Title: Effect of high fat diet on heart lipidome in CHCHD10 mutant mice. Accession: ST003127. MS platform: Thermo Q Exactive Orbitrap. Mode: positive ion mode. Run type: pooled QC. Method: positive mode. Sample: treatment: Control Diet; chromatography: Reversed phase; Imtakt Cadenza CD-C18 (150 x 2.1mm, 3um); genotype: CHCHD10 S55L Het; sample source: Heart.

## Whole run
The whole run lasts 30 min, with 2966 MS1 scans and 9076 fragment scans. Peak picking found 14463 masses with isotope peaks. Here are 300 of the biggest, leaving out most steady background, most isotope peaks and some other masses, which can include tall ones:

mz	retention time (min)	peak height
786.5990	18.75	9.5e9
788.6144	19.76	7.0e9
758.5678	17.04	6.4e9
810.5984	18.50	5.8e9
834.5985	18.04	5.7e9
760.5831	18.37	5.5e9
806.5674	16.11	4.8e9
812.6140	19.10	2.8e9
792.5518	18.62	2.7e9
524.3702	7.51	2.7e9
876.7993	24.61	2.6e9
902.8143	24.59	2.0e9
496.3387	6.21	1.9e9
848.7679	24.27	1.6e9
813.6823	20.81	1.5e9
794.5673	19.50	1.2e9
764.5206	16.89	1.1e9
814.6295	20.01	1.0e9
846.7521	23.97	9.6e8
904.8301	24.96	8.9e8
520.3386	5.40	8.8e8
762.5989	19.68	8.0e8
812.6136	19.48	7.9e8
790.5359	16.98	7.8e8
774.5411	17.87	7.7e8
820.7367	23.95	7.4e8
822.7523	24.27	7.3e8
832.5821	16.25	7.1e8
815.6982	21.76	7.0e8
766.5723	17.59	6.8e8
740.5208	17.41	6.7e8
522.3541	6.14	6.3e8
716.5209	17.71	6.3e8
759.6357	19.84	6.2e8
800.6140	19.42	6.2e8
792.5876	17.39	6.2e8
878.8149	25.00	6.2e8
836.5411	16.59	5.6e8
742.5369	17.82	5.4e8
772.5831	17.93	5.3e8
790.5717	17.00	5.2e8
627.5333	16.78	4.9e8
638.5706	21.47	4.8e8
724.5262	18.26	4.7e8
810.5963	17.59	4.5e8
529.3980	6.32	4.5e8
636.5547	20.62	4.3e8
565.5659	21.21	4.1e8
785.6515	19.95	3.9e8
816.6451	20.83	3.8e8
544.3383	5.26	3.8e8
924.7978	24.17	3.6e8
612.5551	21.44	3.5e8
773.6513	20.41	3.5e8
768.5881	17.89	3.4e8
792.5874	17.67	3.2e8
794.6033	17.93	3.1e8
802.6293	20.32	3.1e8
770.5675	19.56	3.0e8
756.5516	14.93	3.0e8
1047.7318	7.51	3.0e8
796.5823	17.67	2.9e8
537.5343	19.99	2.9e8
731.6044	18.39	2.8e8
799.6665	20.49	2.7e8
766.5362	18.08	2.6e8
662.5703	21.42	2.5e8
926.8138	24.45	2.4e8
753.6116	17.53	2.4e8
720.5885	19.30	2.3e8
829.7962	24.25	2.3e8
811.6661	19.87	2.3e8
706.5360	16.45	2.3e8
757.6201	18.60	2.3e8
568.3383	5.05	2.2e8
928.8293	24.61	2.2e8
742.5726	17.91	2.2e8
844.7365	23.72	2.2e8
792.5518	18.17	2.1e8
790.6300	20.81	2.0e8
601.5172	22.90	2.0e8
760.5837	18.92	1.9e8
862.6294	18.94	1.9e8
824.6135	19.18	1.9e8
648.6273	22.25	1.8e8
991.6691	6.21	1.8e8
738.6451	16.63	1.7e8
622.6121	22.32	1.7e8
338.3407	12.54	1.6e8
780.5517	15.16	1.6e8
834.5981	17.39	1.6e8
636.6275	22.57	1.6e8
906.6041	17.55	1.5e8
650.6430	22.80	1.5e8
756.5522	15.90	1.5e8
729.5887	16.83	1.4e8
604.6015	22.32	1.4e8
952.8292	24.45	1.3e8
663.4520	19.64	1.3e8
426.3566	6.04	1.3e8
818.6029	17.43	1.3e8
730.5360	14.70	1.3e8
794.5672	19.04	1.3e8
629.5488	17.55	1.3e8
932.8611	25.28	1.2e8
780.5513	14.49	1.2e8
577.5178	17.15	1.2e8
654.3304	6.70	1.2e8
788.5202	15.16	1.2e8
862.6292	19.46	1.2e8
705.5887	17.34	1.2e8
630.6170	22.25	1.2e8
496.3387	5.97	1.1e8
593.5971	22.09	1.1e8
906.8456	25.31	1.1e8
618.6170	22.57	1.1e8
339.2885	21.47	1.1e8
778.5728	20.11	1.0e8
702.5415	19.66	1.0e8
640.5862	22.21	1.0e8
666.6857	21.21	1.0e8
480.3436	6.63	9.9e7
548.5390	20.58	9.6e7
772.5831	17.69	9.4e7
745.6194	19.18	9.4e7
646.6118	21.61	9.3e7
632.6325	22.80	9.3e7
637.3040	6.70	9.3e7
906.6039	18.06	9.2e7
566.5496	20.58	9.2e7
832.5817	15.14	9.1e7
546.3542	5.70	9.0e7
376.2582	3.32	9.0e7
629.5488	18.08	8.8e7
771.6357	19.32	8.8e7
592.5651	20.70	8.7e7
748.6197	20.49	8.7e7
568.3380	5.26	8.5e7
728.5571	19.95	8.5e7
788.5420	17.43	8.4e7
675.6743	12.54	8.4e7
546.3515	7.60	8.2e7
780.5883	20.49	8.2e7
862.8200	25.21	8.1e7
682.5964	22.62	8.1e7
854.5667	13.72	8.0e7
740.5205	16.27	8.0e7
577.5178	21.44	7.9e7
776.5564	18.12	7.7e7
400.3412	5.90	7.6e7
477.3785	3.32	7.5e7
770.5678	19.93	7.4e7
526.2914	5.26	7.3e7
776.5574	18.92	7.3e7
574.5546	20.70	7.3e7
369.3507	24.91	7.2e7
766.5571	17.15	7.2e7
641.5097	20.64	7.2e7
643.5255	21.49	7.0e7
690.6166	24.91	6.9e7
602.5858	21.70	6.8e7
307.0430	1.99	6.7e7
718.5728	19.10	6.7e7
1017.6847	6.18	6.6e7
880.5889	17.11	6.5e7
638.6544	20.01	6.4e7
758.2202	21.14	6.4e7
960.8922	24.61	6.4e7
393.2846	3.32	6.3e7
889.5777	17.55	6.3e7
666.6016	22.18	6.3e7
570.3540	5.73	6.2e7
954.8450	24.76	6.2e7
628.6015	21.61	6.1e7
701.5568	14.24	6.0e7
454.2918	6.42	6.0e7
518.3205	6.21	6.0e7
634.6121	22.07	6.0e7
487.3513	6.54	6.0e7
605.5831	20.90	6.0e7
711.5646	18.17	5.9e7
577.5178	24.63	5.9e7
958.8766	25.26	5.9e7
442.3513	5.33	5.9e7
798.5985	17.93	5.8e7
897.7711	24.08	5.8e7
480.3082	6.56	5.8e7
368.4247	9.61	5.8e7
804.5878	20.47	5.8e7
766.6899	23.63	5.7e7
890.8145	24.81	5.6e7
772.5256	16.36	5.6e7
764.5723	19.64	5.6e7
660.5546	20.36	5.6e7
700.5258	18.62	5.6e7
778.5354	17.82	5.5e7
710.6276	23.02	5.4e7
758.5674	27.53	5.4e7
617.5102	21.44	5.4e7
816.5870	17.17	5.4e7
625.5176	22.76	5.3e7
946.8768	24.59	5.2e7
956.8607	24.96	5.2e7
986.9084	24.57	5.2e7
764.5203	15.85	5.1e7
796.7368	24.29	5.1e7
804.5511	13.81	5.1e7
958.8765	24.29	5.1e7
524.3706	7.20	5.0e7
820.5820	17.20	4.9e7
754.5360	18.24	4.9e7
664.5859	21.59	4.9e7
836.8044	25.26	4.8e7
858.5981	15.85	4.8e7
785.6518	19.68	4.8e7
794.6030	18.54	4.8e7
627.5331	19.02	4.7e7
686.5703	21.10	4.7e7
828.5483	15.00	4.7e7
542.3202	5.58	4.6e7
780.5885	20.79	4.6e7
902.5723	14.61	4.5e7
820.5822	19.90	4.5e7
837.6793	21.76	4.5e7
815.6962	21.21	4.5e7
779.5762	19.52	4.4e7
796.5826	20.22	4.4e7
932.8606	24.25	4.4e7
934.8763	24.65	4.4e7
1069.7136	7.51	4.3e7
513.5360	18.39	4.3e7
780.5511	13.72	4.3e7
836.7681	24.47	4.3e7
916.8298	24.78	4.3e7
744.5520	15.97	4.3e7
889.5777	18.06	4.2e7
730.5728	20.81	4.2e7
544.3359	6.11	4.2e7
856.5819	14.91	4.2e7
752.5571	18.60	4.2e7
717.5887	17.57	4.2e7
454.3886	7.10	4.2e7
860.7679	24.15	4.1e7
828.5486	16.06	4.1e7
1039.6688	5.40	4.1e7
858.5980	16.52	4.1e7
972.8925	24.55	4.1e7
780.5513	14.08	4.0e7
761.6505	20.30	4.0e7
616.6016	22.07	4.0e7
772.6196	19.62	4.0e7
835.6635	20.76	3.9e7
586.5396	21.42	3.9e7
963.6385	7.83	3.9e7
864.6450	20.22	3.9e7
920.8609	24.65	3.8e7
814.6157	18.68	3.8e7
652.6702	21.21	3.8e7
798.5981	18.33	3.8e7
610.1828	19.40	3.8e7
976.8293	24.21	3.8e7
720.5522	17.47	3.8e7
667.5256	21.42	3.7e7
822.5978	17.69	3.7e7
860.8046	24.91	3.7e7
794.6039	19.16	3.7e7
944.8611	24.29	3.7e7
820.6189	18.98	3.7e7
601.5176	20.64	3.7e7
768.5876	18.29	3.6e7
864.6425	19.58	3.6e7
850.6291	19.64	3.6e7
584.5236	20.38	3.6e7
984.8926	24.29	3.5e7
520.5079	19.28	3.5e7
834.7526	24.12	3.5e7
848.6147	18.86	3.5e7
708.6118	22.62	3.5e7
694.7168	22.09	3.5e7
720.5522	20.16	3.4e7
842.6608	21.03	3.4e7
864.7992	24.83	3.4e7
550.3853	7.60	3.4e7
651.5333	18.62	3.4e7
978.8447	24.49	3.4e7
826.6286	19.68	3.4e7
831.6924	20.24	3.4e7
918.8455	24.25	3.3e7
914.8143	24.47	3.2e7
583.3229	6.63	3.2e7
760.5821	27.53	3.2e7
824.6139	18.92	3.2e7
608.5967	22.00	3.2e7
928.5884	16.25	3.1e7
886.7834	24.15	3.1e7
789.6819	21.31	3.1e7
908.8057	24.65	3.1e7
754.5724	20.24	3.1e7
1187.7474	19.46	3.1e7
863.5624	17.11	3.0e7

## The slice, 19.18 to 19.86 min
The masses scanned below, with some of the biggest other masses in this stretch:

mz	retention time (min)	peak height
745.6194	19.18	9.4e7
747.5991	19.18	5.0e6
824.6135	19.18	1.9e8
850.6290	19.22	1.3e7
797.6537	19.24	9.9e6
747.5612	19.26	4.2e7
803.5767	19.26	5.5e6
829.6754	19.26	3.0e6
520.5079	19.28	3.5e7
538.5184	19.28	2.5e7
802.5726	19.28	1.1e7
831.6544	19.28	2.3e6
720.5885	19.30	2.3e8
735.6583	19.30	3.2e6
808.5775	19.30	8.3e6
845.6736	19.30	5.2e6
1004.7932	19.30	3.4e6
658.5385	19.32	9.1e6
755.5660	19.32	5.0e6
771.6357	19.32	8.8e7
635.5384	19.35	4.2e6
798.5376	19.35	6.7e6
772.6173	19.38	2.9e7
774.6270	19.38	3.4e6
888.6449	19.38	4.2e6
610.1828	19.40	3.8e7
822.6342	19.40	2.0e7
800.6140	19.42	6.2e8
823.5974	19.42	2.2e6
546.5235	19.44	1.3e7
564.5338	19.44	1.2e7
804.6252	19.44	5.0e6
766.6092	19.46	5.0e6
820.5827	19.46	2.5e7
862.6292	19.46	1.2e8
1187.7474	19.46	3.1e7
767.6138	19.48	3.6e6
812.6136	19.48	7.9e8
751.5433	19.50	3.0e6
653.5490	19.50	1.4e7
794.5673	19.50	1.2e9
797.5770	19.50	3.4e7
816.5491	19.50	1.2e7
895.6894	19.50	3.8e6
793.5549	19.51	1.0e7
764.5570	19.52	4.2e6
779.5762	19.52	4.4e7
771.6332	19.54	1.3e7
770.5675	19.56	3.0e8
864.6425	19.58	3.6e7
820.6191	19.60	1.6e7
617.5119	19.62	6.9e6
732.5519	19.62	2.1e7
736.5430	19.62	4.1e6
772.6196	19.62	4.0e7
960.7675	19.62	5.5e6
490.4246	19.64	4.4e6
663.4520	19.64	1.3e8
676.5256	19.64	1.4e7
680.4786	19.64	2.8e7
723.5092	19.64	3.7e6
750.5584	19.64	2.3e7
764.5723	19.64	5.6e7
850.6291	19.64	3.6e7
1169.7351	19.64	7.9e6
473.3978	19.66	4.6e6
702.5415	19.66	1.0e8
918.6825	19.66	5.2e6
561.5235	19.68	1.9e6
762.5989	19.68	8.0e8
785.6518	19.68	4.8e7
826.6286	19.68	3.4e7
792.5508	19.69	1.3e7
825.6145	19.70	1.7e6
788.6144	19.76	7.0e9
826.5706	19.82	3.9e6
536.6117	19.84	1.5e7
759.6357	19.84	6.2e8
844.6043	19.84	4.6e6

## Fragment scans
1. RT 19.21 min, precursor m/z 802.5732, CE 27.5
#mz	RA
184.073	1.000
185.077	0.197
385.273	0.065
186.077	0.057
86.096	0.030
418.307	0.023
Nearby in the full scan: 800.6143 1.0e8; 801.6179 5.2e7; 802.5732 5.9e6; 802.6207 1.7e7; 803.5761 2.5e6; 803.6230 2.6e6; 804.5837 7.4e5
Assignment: Composition C47H81NO7P+; not identified further. Estimated probability 0.94. Class: Glycerophospholipids. This scan alone may not settle the call. The spectrum may be mixed.
Peaks:
- 385.273 C25H37O3+

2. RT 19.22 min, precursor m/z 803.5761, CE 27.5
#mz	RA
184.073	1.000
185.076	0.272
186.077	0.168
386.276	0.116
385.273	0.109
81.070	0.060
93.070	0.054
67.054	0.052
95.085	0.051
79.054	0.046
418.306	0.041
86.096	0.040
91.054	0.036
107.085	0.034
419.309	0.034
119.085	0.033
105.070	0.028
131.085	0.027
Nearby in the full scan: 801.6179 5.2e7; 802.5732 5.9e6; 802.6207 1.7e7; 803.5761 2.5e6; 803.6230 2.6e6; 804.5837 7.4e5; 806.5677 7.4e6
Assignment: Composition C47H81NO7P+; not identified further. Estimated probability 0.94. Class: Glycerophospholipids. The selected precursor is its M+1 isotope peak. The spectrum may be mixed.

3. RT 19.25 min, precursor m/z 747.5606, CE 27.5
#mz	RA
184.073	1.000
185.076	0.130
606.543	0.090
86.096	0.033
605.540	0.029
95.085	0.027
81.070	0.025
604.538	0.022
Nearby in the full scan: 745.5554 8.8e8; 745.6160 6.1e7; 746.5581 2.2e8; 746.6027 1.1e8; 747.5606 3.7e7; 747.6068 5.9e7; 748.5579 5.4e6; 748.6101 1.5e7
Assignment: Candidate ion formulas, none certain: C40H80N2O8P+, score 0.32. The spectrum may be mixed.

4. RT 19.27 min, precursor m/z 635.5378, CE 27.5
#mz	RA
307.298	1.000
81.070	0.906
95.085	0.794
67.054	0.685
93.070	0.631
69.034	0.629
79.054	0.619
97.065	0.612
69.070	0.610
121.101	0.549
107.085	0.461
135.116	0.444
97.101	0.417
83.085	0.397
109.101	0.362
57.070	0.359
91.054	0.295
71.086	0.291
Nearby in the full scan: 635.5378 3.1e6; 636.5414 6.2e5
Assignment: Best ion formula, uncertain: C43H71O3+.
Peaks:
- 57.070 C4H9+
- 67.054 C5H7+
- 69.034 C4H5O+
- 69.070 C5H9+
- 71.086 C5H11+
- 79.054 C6H7+
- 81.070 C6H9+
- 83.085 C6H11+
- 91.054 C7H7+
- 93.070 C7H9+
- 95.085 C7H11+
- 97.065 C6H9O+
- 97.101 C7H13+
- 107.085 C8H11+
- 109.101 C8H13+
- 121.101 C9H13+
- 135.116 C10H15+
- 307.298 C21H39O+

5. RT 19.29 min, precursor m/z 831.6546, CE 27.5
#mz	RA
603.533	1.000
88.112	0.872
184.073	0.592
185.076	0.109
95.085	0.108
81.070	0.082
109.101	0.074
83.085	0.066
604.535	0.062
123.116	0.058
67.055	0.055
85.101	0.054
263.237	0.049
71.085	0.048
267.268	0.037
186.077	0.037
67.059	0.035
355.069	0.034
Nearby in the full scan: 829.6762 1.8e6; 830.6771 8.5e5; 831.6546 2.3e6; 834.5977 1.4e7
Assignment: Fragments with one fitting formula: 123.116 C9H15+, 109.101 C8H13+, 95.085 C7H11+, 88.112 C5H14N+, 85.101 C6H13+, 83.085 C6H11+, 81.070 C6H9+, 67.055 C5H7+.

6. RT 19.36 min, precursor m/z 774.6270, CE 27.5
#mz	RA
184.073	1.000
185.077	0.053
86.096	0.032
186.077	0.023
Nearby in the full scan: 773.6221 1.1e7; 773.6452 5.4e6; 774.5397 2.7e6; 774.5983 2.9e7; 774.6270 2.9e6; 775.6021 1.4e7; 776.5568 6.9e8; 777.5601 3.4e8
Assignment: Probably PC O-36:2, C44H86NO7P, as [M+H]+. The selected precursor is its M+2 isotope peak. Estimated probability 0.90. The spectrum may be mixed.

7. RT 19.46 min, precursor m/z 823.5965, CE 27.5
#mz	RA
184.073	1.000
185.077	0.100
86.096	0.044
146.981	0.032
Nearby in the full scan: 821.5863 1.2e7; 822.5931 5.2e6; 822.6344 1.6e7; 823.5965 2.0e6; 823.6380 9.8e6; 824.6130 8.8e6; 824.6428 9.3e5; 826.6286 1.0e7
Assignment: Probably PC 38:6, C46H80NO8P, as [M+NH4]+. Estimated probability 0.83. The spectrum may be mixed.
Peaks:
- 86.096 C5H12N+

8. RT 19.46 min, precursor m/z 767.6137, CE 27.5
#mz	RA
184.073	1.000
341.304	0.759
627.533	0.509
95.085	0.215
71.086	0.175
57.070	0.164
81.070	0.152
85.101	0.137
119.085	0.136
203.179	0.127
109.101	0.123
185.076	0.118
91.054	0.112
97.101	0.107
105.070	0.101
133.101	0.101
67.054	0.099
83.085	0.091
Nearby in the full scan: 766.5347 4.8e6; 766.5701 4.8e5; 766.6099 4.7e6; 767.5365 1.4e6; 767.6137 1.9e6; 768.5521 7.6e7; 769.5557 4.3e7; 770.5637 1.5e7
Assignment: Fragments with one fitting formula: 133.101 C10H13+, 119.085 C9H11+, 109.101 C8H13+, 105.070 C8H9+, 97.101 C7H13+, 95.085 C7H11+, 91.054 C7H7+, 85.101 C6H13+, 83.085 C6H11+, 81.070 C6H9+, 71.086 C5H11+, 67.054 C5H7+, 57.070 C4H9+.

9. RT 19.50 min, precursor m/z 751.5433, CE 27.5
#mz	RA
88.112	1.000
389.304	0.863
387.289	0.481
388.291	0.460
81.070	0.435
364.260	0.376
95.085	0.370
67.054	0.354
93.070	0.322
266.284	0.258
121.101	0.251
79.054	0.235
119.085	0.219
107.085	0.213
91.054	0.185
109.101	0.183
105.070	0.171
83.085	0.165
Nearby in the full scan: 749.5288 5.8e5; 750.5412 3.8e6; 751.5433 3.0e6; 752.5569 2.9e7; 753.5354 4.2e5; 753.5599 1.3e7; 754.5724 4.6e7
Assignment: Best ion formula, uncertain: C43H77NO7P+. Estimated probability 0.88. Class: Glycerophospholipids. The selected precursor is its M+1 isotope peak.

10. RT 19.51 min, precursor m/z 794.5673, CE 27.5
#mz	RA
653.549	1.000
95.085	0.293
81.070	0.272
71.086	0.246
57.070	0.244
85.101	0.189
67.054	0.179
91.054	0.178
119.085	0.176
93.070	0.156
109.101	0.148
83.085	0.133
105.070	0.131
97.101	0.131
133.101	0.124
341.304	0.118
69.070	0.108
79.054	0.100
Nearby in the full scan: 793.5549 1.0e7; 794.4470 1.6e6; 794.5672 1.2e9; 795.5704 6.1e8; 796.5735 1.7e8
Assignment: Level 3: PE 40:5 | C45H80NO8P | [M+H]+. Only the total of carbons and double bonds is known.
Peaks:
- 57.070 C4H9+
- 67.054 C5H7+
- 69.070 C5H9+
- 71.086 C5H11+
- 79.054 C6H7+
- 81.070 C6H9+
- 83.085 C6H11+
- 85.101 C6H13+
- 91.054 C7H7+
- 93.070 C7H9+
- 95.085 C7H11+
- 97.101 C7H13+
- 105.070 C8H9+
- 109.101 C8H13+
- 119.085 C9H11+
- 133.101 C10H13+
- 341.304 C21H41O3+
- 653.549 C43H73O4+ loss of C2H8NO4P

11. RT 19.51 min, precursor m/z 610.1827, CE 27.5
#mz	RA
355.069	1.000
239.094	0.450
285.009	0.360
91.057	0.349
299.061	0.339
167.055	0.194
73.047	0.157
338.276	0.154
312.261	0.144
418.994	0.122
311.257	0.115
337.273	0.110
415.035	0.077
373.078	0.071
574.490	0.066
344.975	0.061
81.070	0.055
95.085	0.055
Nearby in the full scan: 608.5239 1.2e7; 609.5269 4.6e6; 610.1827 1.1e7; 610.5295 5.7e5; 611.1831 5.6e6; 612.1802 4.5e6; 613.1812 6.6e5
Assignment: Reads as siloxane background ion. Estimated probability 0.95.

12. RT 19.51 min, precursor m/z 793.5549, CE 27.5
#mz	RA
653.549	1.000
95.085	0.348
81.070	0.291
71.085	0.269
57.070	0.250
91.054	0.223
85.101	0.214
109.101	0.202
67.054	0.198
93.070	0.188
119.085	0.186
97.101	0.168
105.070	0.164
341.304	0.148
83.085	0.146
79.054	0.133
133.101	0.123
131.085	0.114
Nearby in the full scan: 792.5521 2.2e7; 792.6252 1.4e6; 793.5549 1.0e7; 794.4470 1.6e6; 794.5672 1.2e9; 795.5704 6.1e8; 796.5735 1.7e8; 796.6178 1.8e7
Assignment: Best ion formula, uncertain: C45H79NO8P+. Estimated probability 0.83. Class: Glycerophospholipids. The selected precursor is its M+1 isotope peak.

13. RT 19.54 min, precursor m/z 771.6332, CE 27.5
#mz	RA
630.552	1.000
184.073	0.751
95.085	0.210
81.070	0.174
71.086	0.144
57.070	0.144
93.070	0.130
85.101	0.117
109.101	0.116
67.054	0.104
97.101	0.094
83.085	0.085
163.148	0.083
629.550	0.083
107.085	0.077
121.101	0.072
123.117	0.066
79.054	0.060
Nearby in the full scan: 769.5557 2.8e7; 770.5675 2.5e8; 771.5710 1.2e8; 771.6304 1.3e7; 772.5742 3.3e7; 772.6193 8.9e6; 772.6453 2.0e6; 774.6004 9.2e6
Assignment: Composition C44H88N2O6P+; not identified further. This scan alone may not settle the call. Estimated probability 0.92. The spectrum may be mixed.
Peaks:
- 57.070 C4H9+
- 67.054 C5H7+
- 71.086 C5H11+
- 79.054 C6H7+
- 81.070 C6H9+
- 83.085 C6H11+
- 85.101 C6H13+
- 93.070 C7H9+
- 95.085 C7H11+
- 97.101 C7H13+
- 107.085 C8H11+
- 109.101 C8H13+
- 121.101 C9H13+
- 123.117 C9H15+
- 163.148 C12H19+

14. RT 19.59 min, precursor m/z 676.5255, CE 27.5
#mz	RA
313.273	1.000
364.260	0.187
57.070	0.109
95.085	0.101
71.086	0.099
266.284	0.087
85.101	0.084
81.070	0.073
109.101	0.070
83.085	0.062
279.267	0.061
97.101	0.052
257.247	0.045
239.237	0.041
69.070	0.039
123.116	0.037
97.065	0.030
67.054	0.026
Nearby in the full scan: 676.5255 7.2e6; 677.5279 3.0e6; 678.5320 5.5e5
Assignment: Ion C37H75NO7P+, likely [M+H]+ of C37H74NO7P; structure open. Estimated probability 0.94. Class: Glycerophospholipids.
Peaks:
- 57.070 C4H9+
- 71.086 C5H11+
- 81.070 C6H9+
- 83.085 C6H11+
- 85.101 C6H13+
- 95.085 C7H11+
- 97.101 C7H13+
- 109.101 C8H13+
- 239.237 C16H31O+
- 257.247 C16H33O2+
- 266.284 C18H36N+
- 279.267 C19H35O+
- 313.273 C19H37O3+
- 364.260 C18H39NO4P+

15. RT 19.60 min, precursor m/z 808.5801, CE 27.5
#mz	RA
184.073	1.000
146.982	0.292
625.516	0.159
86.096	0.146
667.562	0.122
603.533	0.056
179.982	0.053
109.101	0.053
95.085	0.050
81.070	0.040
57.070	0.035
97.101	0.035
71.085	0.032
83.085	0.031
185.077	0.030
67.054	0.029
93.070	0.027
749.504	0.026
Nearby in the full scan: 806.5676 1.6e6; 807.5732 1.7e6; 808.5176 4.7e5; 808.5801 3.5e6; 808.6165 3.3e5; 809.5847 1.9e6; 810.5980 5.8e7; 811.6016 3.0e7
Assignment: Best ion formula, uncertain: C44H84NNaO8P+. Estimated probability 0.52.
Peaks:
- 81.070 C6H9+
- 86.096 C5H12N+
- 95.085 C7H11+
- 109.101 C8H13+
- 146.982 C2H5NaO4P+
- 179.982 C5H4NNaO3P+
- 667.562 C42H76NaO4+ loss of C2H8NO4P

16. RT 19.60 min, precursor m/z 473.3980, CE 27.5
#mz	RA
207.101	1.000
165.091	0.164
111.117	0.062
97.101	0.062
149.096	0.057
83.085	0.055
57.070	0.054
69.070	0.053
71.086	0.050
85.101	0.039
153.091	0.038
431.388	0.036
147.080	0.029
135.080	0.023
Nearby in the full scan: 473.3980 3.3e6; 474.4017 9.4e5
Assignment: Neutral formula C31H52O3 ([M+H]+); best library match alpha-TOCHOPHERYL ACETATE, SMILES C(CC(C)CCCC(C)C)CC(C)CCCC1(C)CCc2c(C)c(OC(C)=O)c(C)c(C)c2O1. Chain, branch and double-bond positions are not determined. Belongs to Prenol lipids.
Peaks:
- 57.070 C4H9+
- 69.070 C5H9+
- 71.086 C5H11+
- 83.085 C6H11+
- 85.101 C6H13+
- 97.101 C7H13+
- 111.117 C8H15+
- 135.080 C9H11O+
- 147.080 C10H11O+
- 149.096 C10H13O+
- 153.091 C9H13O2+
- 165.091 C10H13O2+
- 207.101 C12H15O3+
- 431.388 C29H51O2+ loss of C2H2O

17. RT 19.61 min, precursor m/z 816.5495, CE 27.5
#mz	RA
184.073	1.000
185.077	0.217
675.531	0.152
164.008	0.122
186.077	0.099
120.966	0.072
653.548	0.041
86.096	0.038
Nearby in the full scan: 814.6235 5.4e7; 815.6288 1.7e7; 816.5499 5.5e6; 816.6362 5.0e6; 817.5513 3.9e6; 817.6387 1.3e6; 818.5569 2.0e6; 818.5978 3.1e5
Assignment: Elutes with scan 10, and the two masses fit one molecule, C45H80NO8P, as [M+H]+ there and [M+Na]+ here. That would make the ion C45H80NNaO8P+.
Peaks:
- 164.008 C2H8NNaO4P+
- 675.531 C43H72NaO4+ loss of C2H8NO4P

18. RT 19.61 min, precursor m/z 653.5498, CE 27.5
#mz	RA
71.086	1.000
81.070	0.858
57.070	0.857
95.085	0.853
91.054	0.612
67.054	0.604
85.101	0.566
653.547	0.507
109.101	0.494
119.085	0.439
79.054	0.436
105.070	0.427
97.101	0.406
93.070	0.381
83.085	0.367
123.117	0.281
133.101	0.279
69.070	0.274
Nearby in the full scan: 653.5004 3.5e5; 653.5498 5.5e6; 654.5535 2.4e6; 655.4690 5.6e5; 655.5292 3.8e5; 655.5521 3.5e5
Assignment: Elutes with scan 10, which has this ion among its fragments, so it may be a piece formed before the scan. Without that clue: Ion C43H73O4+, likely [M+H-H2O]+ of C43H74O5; structure open. Estimated probability 0.88. Class: Glycerolipids.
Peaks:
- 57.070 C4H9+
- 67.054 C5H7+
- 69.070 C5H9+
- 71.086 C5H11+
- 79.054 C6H7+
- 81.070 C6H9+
- 83.085 C6H11+
- 85.101 C6H13+
- 91.054 C7H7+
- 93.070 C7H9+
- 95.085 C7H11+
- 97.101 C7H13+
- 105.070 C8H9+
- 109.101 C8H13+
- 119.085 C9H11+
- 123.117 C9H15+
- 133.101 C10H13+
- 653.547 precursor

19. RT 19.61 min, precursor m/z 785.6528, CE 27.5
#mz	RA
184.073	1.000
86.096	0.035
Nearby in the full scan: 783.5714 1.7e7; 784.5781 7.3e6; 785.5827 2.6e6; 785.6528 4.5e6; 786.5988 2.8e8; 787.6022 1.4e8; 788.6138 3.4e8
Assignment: Ion C45H90N2O6P+, likely [M+H]+ of C45H89N2O6P; structure open. Estimated probability 0.92.

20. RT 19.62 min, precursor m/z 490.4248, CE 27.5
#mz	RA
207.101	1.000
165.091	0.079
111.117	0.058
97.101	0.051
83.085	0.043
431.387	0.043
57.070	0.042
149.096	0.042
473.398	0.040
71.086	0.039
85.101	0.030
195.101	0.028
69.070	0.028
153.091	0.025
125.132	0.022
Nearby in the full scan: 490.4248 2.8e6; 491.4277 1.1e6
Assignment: Elutes with scan 16, and together they fit one molecule, C31H52O3, as [M+H]+ there and [M+NH4]+ here. alpha-TOCHOPHERYL ACETATE, C31H52O3, [M+NH4]+, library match (level 2). SMILES C(CCC(C)CCCC(C)CCCC1(C)CCc2c(C)c(OC(C)=O)c(C)c(C)c2O1)C(C)C The spectrum does not place double bonds or branches. (Lipids and lipid-like molecules > Prenol lipids).
Peaks:
- 57.070 C4H9+
- 69.070 C5H9+
- 71.086 C5H11+
- 83.085 C6H11+
- 85.101 C6H13+
- 97.101 C7H13+
- 111.117 C8H15+
- 125.132 C9H17+
- 149.096 C10H13O+
- 153.091 C9H13O2+
- 165.091 C10H13O2+
- 195.101 C11H15O3+
- 207.101 C12H15O3+
- 431.387 C29H51O2+ loss of C2H5NO

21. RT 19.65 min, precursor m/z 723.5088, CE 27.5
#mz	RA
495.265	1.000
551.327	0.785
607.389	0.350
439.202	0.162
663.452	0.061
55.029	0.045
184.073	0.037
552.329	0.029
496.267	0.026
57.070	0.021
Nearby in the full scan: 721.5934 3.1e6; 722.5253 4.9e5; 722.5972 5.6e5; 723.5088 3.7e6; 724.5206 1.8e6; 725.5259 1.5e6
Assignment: Candidate ion formulas, none certain: C47H67N2O4+, score 0.12.

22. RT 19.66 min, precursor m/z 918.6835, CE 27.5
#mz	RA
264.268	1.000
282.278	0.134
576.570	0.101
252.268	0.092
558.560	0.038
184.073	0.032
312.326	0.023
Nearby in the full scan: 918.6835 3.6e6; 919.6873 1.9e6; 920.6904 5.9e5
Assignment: Ion C50H96NO13+, likely [M+H]+ of C50H95NO13; structure open. Estimated probability 0.99. Class: Sphingolipids.
Peaks:
- 252.268 C17H34N+
- 264.268 C18H34N+
- 282.278 C18H36NO+
- 576.570 C38H74NO2+

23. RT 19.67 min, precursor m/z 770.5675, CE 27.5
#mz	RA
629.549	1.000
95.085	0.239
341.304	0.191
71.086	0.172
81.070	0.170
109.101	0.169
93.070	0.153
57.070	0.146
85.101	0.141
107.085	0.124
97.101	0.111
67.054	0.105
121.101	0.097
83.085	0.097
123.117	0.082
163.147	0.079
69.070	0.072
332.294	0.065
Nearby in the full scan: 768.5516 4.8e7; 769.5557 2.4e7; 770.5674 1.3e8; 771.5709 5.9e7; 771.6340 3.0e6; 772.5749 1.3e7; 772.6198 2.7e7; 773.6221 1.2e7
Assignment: Composition C43H81NO8P+; not identified further. Estimated probability 1.00. Class: Glycerophospholipids.
Peaks:
- 57.070 C4H9+
- 67.054 C5H7+
- 69.070 C5H9+
- 71.086 C5H11+
- 81.070 C6H9+
- 83.085 C6H11+
- 85.101 C6H13+
- 93.070 C7H9+
- 95.085 C7H11+
- 97.101 C7H13+
- 107.085 C8H11+
- 109.101 C8H13+
- 121.101 C9H13+
- 123.117 C9H15+
- 163.147 C12H19+
- 332.294 C22H38NO+
- 341.304 C21H41O3+
- 629.549 C41H73O4+ loss of C2H8NO4P

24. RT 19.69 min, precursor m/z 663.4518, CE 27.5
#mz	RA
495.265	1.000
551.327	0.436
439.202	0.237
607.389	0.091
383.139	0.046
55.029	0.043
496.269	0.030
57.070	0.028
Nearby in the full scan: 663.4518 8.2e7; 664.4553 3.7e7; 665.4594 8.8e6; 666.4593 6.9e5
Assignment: Tris(2,4-di-tert-butylphenyl)phosphate, C42H63O4P, [M+H]+, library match (level 2). SMILES CC(C)(C)c1ccc(OP(=O)(Oc2ccc(C(C)(C)C)cc2C(C)(C)C)Oc2ccc(C(C)(C)C)cc2C(C)(C)C)c(C(C)(C)C)c1. Compound class: Organic phosphoric acids and derivatives.
Peaks:
- 383.139 C22H24O4P+
- 439.202 C26H32O4P+
- 495.265 C30H40O4P+ loss of C12H24
- 551.327 C34H48O4P+ loss of C8H16
- 607.389 C38H56O4P+ loss of C4H8

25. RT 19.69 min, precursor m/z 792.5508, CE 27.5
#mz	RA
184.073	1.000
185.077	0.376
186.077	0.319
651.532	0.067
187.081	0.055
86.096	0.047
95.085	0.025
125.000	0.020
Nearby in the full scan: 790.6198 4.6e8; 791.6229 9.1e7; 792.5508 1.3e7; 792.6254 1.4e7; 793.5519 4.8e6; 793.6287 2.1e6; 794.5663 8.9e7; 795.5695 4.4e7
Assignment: Composition C43H80NNaO8P+; not identified further. Estimated probability 0.98. Class: Glycerophospholipids. Another ion of the same compound would help confirm this.
Peaks:
- 86.096 C5H12N+

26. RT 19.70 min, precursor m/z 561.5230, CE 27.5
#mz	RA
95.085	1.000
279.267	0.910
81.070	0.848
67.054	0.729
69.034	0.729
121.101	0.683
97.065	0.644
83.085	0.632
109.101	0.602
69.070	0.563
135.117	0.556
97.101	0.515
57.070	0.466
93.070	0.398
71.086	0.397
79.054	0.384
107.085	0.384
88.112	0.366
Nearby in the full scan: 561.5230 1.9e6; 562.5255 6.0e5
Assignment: Best ion formula, uncertain: C37H69O3+. Estimated probability 0.70.
Peaks:
- 57.070 C4H9+
- 67.054 C5H7+
- 69.034 C4H5O+
- 69.070 C5H9+
- 71.086 C5H11+
- 79.054 C6H7+
- 81.070 C6H9+
- 83.085 C6H11+
- 93.070 C7H9+
- 95.085 C7H11+
- 97.065 C6H9O+
- 97.101 C7H13+
- 107.085 C8H11+
- 109.101 C8H13+
- 121.101 C9H13+
- 135.117 C10H15+
- 279.267 C19H35O+

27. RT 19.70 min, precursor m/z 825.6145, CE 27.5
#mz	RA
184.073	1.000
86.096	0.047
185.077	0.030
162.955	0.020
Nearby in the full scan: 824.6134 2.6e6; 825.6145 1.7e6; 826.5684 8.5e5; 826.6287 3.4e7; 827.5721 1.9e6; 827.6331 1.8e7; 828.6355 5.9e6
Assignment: Best ion formula, uncertain: C47H87NO8P+.

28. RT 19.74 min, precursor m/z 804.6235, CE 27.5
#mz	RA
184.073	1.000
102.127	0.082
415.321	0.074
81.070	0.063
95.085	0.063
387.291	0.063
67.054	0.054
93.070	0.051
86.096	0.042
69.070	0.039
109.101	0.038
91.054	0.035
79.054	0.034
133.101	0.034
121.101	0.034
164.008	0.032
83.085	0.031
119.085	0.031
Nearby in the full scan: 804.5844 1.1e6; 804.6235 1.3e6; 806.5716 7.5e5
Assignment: Tentatively the lipid PC O-40:5 (C48H88NO7P, [M+H-H2O]+). Estimated probability 0.56.
Peaks:
- 67.054 C5H7+
- 81.070 C6H9+
- 86.096 C5H12N+
- 93.070 C7H9+
- 95.085 C7H11+
- 102.127 C6H16N+
- 415.321 C27H43O3+

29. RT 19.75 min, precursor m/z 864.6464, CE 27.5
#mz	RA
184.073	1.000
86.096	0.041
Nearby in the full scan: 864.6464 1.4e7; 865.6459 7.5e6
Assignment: Ion C50H91NO8P+, likely [M+H]+ of C50H90NO8P; structure open. Estimated probability 1.00. Class: Glycerophospholipids.
Peaks:
- 86.096 C5H12N+

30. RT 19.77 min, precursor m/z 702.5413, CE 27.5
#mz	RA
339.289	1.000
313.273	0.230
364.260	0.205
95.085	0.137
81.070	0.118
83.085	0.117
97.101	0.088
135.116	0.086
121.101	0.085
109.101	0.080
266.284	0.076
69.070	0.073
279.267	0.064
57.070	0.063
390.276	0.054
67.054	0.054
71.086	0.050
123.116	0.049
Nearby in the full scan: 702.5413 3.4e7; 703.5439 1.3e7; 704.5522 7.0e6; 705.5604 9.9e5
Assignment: Composition C39H77NO7P+; not identified further. Estimated probability 0.99. Class: Glycerophospholipids.
Peaks:
- 57.070 C4H9+
- 67.054 C5H7+
- 69.070 C5H9+
- 71.086 C5H11+
- 81.070 C6H9+
- 83.085 C6H11+
- 95.085 C7H11+
- 97.101 C7H13+
- 109.101 C8H13+
- 121.101 C9H13+
- 123.116 C9H15+
- 135.116 C10H15+
- 266.284 C18H36N+
- 279.267 C19H35O+
- 313.273 C19H37O3+
- 339.289 C21H39O3+
- 364.260 C18H39NO4P+
- 390.276 C20H41NO4P+

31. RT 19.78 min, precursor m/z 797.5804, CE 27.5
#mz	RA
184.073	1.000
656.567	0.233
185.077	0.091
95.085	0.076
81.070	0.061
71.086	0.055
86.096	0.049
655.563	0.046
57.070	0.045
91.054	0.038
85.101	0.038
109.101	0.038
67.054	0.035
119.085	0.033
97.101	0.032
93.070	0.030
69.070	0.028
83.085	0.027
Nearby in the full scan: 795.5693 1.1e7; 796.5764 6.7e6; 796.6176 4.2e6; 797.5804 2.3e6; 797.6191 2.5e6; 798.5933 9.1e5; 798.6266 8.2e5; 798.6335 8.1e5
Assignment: Best ion formula, uncertain: C44H82N2O8P+. Estimated probability 0.64. The spectrum may be mixed.
Peaks:
- 57.070 C4H9+
- 71.086 C5H11+
- 81.070 C6H9+
- 86.096 C5H12N+
- 95.085 C7H11+

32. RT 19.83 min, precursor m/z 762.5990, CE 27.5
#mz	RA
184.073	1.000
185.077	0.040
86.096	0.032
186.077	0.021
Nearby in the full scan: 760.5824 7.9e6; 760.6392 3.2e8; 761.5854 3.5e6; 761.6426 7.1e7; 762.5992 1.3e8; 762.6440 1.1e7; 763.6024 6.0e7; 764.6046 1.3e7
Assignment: PC 34:0, C42H84NO8P, [M+H]+; phosphatidylcholine by its class-specific fragments.

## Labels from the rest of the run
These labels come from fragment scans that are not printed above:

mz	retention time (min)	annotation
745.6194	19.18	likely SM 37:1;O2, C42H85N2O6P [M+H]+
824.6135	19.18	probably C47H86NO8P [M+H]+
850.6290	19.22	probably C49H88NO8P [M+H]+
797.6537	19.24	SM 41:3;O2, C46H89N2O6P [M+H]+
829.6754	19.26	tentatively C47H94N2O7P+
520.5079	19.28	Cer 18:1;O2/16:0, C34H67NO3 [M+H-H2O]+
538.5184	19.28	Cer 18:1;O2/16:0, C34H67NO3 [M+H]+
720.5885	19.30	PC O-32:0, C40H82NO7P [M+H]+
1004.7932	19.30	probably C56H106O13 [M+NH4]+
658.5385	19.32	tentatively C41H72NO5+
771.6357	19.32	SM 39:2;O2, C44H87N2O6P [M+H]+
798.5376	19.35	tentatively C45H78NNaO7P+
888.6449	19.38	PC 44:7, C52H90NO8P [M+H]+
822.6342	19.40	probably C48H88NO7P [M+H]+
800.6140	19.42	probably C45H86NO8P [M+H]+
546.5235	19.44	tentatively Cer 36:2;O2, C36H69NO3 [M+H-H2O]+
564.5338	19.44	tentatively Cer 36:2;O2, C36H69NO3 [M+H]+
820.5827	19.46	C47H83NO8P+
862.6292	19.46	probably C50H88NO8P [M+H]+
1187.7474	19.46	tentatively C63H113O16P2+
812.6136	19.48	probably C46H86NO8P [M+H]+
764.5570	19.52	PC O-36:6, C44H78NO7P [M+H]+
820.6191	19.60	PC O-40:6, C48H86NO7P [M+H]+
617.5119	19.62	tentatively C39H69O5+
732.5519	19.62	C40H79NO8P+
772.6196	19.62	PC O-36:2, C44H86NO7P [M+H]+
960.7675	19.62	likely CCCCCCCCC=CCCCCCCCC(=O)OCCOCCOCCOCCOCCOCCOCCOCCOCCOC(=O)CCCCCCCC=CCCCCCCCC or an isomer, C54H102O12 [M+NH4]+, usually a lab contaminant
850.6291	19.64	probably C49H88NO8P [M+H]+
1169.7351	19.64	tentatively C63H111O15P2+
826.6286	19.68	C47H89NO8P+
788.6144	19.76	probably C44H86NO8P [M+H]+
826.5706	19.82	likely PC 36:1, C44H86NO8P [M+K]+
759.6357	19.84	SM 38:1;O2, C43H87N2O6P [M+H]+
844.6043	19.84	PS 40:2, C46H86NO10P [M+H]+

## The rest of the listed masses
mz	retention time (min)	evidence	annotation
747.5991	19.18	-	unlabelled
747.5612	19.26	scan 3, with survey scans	probably an isotope peak of 744.5524
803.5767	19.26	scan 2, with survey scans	probably an isotope peak of 802.5726
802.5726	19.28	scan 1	probably C47H81NO7P+ (the spectrum may be mixed)
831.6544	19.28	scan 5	unlabelled
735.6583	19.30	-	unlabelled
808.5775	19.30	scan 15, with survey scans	probably an isotope peak of 806.5672, and not the ion that its scan alone suggests
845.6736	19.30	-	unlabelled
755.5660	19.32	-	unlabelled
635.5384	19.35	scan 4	tentatively C43H71O3+
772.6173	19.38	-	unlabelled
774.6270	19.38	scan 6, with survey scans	probably an isotope peak of 772.6173
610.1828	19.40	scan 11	probably a siloxane background ion
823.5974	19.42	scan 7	likely PC 38:6, C46H80NO8P [M+NH4]+ (the spectrum may be mixed)
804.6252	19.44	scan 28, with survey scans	probably an isotope peak of 800.6140, and not the ion that its scan alone suggests
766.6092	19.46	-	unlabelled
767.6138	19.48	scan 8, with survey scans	probably an isotope peak of 766.6092
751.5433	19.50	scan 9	perhaps an isotope peak of C43H77NO7P+
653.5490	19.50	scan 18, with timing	C43H73O4+, probably an in-source fragment of the molecule that gives 794.5673 (PE 40:5)
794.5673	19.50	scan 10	PE 40:5, C45H80NO8P [M+H]+
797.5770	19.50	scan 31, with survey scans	probably an isotope peak of 794.5673, and not the ion that its scan alone suggests
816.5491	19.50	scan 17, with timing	probably [M+Na]+ of the molecule that gives 794.5673 (PE 40:5)
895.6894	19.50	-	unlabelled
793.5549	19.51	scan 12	perhaps an isotope peak of C45H79NO8P+
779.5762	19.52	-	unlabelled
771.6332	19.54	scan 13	probably C44H88N2O6P+ (the spectrum may be mixed)
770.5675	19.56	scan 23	C43H81NO8P+
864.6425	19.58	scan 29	probably C50H90NO8P [M+H]+
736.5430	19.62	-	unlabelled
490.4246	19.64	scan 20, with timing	probably [M+NH4]+ of the molecule that gives 473.3978 (putatively alpha-TOCHOPHERYL ACETATE or an isomer)
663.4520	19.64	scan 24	putatively Tris(2,4-di-tert-butylphenyl)phosphate, C42H63O4P [M+H]+, usually a lab contaminant
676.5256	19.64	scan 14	probably C37H74NO7P [M+H]+
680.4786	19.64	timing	probably [M+NH4]+ of the molecule that gives 663.4520 (putatively Tris(2,4-di-tert-butylphenyl)phosphate), usually a lab contaminant
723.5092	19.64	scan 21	unlabelled
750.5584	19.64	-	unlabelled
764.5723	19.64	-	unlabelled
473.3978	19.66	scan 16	putatively alpha-TOCHOPHERYL ACETATE or an isomer, C31H52O3 [M+H]+
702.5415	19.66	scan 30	C39H77NO7P+
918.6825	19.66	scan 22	probably C50H95NO13 [M+H]+
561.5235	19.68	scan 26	tentatively C37H69O3+
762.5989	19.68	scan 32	PC 34:0, C42H84NO8P [M+H]+
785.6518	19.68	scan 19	probably C45H89N2O6P [M+H]+
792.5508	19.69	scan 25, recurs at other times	probably C43H80NNaO8P+ (perhaps background, or a peak's tail)
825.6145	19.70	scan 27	perhaps an isotope peak of C47H87NO8P+
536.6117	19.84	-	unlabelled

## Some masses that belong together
- At 19.50 min, 3 masses probably come from one molecule, PE 40:5 (C45H80NO8P): 794.5673 [M+H]+, 816.5491 [M+Na]+ and 653.5490 fragment.
- At 19.64 min, 2 masses probably come from one molecule, putatively Tris(2,4-di-tert-butylphenyl)phosphate (C42H63O4P), usually a lab contaminant: 663.4520 [M+H]+ and 680.4786 [M+NH4]+.
- At 19.66 min, 2 masses probably come from one molecule, putatively alpha-TOCHOPHERYL ACETATE or an isomer (C31H52O3): 473.3978 [M+H]+ and 490.4246 [M+NH4]+.